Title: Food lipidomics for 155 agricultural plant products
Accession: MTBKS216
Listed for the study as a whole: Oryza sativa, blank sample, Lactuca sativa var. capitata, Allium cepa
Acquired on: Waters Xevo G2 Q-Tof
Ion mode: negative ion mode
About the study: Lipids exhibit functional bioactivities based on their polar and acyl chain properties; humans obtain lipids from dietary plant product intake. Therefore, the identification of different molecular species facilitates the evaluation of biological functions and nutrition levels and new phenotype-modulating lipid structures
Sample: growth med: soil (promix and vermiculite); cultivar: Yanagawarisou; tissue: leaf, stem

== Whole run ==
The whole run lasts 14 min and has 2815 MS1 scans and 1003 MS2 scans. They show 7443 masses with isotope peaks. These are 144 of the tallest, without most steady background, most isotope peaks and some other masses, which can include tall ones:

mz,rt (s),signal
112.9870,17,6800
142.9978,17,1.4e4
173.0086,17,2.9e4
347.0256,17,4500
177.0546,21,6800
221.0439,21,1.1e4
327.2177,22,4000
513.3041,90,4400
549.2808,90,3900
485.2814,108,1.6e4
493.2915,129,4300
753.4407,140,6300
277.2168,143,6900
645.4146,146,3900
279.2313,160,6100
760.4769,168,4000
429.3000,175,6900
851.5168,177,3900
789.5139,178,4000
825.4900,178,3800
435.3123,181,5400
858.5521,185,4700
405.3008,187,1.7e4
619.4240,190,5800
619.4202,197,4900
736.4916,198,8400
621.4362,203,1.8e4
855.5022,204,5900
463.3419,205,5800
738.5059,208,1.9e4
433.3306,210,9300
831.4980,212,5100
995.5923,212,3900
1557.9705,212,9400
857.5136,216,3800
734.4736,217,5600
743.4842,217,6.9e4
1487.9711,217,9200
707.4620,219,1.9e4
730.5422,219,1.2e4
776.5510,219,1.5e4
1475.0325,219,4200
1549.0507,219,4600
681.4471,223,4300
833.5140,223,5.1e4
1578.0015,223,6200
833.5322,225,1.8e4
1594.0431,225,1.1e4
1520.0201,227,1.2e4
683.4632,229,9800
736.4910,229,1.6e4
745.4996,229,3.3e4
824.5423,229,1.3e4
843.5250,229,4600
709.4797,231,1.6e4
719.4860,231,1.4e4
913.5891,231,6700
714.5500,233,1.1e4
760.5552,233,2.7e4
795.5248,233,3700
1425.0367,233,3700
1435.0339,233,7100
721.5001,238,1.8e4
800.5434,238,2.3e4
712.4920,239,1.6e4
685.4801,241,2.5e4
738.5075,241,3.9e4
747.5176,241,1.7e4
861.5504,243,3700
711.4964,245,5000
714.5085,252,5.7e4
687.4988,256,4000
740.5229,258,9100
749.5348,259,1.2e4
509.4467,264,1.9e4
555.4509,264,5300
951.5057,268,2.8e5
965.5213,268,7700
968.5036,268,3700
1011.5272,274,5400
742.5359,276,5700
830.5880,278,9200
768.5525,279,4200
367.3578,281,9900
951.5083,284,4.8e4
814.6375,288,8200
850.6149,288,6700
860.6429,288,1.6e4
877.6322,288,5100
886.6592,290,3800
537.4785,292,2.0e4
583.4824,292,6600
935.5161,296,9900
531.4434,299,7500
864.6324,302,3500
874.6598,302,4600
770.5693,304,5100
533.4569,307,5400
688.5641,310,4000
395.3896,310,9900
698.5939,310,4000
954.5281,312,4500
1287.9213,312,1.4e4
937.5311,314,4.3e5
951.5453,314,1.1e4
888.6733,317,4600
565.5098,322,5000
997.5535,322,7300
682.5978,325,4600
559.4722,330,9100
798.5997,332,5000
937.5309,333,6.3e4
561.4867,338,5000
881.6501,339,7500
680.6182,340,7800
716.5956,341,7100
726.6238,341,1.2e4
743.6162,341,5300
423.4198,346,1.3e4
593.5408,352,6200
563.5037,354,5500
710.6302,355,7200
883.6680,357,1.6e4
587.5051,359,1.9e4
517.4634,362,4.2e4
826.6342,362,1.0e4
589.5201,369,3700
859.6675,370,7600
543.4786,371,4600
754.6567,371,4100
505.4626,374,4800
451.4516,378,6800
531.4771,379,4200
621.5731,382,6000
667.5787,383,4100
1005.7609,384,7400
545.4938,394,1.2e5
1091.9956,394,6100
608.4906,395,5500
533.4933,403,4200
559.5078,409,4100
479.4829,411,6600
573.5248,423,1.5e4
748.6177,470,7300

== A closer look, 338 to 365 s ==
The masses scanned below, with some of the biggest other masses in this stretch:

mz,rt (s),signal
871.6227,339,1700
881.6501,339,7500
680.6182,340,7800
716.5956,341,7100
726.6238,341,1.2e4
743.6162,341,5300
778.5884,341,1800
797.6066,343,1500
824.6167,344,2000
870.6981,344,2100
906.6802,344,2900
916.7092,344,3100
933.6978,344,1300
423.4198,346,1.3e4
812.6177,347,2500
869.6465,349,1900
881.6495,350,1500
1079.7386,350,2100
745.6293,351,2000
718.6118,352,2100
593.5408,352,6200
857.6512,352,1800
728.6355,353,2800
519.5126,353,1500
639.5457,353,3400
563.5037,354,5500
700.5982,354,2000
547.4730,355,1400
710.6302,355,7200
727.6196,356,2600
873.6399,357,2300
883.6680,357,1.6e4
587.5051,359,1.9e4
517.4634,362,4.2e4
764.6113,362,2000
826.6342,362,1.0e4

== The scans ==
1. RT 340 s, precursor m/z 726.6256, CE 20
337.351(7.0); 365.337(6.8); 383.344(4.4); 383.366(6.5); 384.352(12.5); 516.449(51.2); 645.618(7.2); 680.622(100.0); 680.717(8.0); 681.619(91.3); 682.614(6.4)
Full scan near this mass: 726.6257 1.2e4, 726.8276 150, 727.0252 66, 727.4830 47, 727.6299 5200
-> Ion formula C43H84NO7-; adduct and structure open. Much of the strong signal is not assigned to this ion.

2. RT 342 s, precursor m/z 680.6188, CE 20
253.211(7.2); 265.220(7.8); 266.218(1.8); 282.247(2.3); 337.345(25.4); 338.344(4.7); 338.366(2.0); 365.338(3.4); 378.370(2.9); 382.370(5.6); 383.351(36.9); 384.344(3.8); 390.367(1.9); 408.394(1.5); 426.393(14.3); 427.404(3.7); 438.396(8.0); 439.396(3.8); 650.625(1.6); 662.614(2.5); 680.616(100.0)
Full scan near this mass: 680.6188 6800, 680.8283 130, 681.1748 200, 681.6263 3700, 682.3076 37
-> Elutes with scan 1, and the two masses fit one molecule, C42H83NO5, as [M+HCOO]- there and [M-H]- here. The ion is then C42H82NO5-.
Peak assignments: m/z 337.345 C23H45O-; m/z 338.344 C22H44NO-; m/z 378.370 C25H48NO-; m/z 382.370 C24H48NO2-; m/z 383.351 C24H47O3-; m/z 384.344 C23H46NO3-; m/z 426.393 C26H52NO3-; m/z 438.396 C27H52NO3-; m/z 680.616 precursor

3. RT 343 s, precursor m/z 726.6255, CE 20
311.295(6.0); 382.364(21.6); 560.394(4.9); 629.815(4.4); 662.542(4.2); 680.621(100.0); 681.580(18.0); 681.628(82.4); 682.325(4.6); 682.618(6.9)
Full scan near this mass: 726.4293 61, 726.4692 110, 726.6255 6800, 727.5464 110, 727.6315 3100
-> Appears at about the same time as scan 2, and the two masses fit one molecule, C42H83NO5, as [M-H]- there and [M+HCOO]- here. The ion is then C43H84NO7-.
Peak assignments: m/z 311.295 C20H39O2-; m/z 680.621 C42H82NO5- (loss of CH2O2)

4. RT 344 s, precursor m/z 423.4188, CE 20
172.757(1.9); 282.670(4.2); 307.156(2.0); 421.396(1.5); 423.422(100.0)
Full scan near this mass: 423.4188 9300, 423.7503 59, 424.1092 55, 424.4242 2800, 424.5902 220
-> Ion formula probably C28H55O2-. A better scan would help confirm this.

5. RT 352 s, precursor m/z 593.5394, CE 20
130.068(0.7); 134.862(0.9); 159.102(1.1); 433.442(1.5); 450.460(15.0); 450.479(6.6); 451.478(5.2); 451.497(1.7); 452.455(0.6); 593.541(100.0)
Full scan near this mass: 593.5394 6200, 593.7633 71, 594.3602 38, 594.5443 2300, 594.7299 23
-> Ion formula probably C40H69N2O-. A better scan would help confirm this.

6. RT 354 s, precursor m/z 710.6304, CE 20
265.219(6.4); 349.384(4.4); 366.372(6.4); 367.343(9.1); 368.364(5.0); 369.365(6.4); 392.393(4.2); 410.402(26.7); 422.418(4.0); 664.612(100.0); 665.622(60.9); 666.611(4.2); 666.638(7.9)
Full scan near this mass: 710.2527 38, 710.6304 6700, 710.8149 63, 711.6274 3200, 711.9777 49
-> Ion formula C43H84NO6-; adduct and structure open. A better scan would help confirm this. Much of the strong signal is not assigned to this ion.

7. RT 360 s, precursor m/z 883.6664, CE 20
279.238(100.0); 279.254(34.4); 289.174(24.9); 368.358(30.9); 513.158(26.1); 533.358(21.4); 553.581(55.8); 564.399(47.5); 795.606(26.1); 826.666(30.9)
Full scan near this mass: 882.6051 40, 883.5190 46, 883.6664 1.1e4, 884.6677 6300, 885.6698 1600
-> Ion formula probably C54H91O9-. A better scan would help confirm this.

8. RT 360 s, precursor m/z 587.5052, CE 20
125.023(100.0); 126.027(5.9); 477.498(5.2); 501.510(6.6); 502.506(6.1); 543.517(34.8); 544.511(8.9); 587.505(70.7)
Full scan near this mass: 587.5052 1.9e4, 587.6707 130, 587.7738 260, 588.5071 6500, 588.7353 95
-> Likely formula C38H68O4 ([M-H]-, ion C38H67O4-). A better scan would help confirm this.
Peak assignments: m/z 125.023 C6H5O3-; m/z 543.517 C37H67O2- (loss of CO2); m/z 587.505 precursor

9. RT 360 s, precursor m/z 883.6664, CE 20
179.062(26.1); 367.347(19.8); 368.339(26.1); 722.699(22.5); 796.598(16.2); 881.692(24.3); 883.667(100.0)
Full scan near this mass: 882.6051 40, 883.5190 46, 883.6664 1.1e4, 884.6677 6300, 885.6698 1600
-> Ion formula probably C54H91O9-. A better scan would help confirm this.

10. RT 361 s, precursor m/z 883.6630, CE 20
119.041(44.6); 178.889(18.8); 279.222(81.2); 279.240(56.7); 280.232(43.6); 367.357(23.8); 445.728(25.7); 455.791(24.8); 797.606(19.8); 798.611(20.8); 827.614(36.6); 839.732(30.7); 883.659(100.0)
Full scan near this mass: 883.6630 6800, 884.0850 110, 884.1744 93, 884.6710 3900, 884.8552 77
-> Ion formula probably C54H91O9-. A better scan would help confirm this. Much of the strong signal is not assigned to this ion.

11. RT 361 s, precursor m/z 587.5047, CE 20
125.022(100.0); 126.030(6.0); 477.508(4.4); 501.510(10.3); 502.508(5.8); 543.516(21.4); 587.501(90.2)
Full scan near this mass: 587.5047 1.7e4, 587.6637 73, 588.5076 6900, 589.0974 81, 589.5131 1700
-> Ion formula probably C38H67O4-. A better scan would help confirm this.

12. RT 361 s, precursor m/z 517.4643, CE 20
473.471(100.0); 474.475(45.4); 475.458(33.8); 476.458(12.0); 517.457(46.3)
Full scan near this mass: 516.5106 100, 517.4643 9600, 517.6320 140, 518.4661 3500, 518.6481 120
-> Likely formula C34H62O3 ([M-H]-, ion C34H61O3-). Likely class: Pyrans.
Chance of each structure for C34H62O3 [M-H]-: 0.13 CCCCCCCCCCCCCCCCCCCCCCCCCCCCCc1cc(O)cc(=O)o1 (in silico); 0.03 CCCCCCCCCCCCCCCCCCCCCCCCCCC(C)Cc1cc(O)cc(=O)o1 (in silico); 0.84 not listed
Peak assignments: m/z 473.471 C33H61O- (loss of CO2); m/z 517.457 precursor

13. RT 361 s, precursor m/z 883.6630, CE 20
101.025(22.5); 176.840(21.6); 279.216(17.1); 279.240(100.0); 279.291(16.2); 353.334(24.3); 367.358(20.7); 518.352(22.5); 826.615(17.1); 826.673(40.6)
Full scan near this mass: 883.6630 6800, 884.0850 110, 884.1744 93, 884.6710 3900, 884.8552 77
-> Ion formula probably C54H91O9-. A better scan would help confirm this. Much of the strong signal is not assigned to this ion.

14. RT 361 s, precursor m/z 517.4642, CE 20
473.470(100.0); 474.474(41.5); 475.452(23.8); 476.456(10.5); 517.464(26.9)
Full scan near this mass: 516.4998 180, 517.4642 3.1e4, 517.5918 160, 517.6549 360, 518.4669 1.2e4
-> Likely formula C34H62O3 ([M-H]-, ion C34H61O3-). Likely class: Pyrans.
Chance of each structure for C34H62O3 [M-H]-: 0.13 CCCCCCCCCCCCCCCCCCCCCCCCCCCCCc1cc(O)cc(=O)o1 (in silico); 0.03 CCCCCCCCCCCCCCCCCCCCCCCCCCC(C)Cc1cc(O)cc(=O)o1 (in silico); 0.84 not listed
Peak assignments: m/z 473.470 C33H61O- (loss of CO2); m/z 475.452 C32H59O2- (loss of C2H2O); m/z 517.464 precursor

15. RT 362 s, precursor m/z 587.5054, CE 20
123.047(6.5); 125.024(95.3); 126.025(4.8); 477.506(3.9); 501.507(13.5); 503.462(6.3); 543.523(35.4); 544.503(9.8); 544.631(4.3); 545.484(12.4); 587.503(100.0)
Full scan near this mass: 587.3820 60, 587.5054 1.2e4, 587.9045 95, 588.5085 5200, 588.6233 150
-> Likely formula C38H68O4 ([M-H]-, ion C38H67O4-). A better scan would help confirm this.
Peak assignments: m/z 125.024 C6H5O3-; m/z 501.507 C35H65O- (loss of C3H2O3); m/z 503.462 C37H59-; m/z 587.503 precursor

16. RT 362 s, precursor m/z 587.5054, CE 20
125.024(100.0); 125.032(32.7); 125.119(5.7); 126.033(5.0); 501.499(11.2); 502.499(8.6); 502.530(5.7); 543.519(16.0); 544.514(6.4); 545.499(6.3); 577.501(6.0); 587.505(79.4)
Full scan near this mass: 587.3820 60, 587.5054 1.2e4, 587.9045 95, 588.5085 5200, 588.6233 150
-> Likely formula C38H68O4 ([M-H]-, ion C38H67O4-). A better scan would help confirm this.
Peak assignments: m/z 125.024 C6H5O3-; m/z 587.505 precursor

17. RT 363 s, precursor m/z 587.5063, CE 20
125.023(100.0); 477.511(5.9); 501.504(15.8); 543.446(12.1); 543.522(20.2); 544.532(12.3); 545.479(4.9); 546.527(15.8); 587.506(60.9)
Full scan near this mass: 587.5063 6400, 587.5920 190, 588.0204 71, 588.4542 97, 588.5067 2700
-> Likely formula C38H68O4 ([M-H]-, ion C38H67O4-). A better scan would help confirm this.
Peak assignments: m/z 125.023 C6H5O3-; m/z 501.504 C35H65O- (loss of C3H2O3); m/z 587.506 precursor

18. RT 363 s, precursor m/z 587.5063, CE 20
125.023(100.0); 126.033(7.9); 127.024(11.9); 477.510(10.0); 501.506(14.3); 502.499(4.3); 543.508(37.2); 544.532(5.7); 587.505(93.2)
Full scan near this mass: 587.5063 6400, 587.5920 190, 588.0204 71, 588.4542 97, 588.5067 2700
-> Ion formula C38H67O4-; adduct and structure open. A better scan would help confirm this.

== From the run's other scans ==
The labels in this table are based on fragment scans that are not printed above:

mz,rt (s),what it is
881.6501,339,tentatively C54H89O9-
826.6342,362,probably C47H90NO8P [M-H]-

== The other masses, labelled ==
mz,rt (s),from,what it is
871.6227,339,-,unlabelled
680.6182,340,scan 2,probably C42H83NO5 [M-H]-
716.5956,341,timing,probably [M+Cl]- of the molecule that gives 680.6182 (C42H83NO5)
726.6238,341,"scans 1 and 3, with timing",probably [M+HCOO]- of the molecule that gives 680.6182 (C42H83NO5)
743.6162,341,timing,probably [M+NO3]- of the molecule that gives 680.6182 (C42H83NO5)
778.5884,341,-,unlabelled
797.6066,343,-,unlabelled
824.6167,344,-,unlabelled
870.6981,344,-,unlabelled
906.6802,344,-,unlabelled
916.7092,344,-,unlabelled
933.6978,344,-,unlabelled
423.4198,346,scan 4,tentatively C28H55O2-
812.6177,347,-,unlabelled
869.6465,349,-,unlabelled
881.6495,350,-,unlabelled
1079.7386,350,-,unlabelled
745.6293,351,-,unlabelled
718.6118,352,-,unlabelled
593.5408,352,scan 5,tentatively C40H69N2O-
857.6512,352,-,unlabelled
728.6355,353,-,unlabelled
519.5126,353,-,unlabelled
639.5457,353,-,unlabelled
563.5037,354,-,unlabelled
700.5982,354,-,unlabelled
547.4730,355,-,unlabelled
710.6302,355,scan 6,probably C43H84NO6- (the spectrum may be mixed)
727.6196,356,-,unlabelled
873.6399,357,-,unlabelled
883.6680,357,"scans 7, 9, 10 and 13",tentatively C54H91O9-
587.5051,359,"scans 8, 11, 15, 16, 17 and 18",probably C38H68O4 [M-H]-
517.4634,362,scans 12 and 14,probably C34H62O3 [M-H]-
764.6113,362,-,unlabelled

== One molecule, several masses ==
- At 340 s, 4 masses probably come from one molecule, C42H83NO5: 680.6182 [M-H]-, 726.6238 [M+HCOO]-, 716.5956 [M+Cl]- and 743.6162 [M+NO3]-.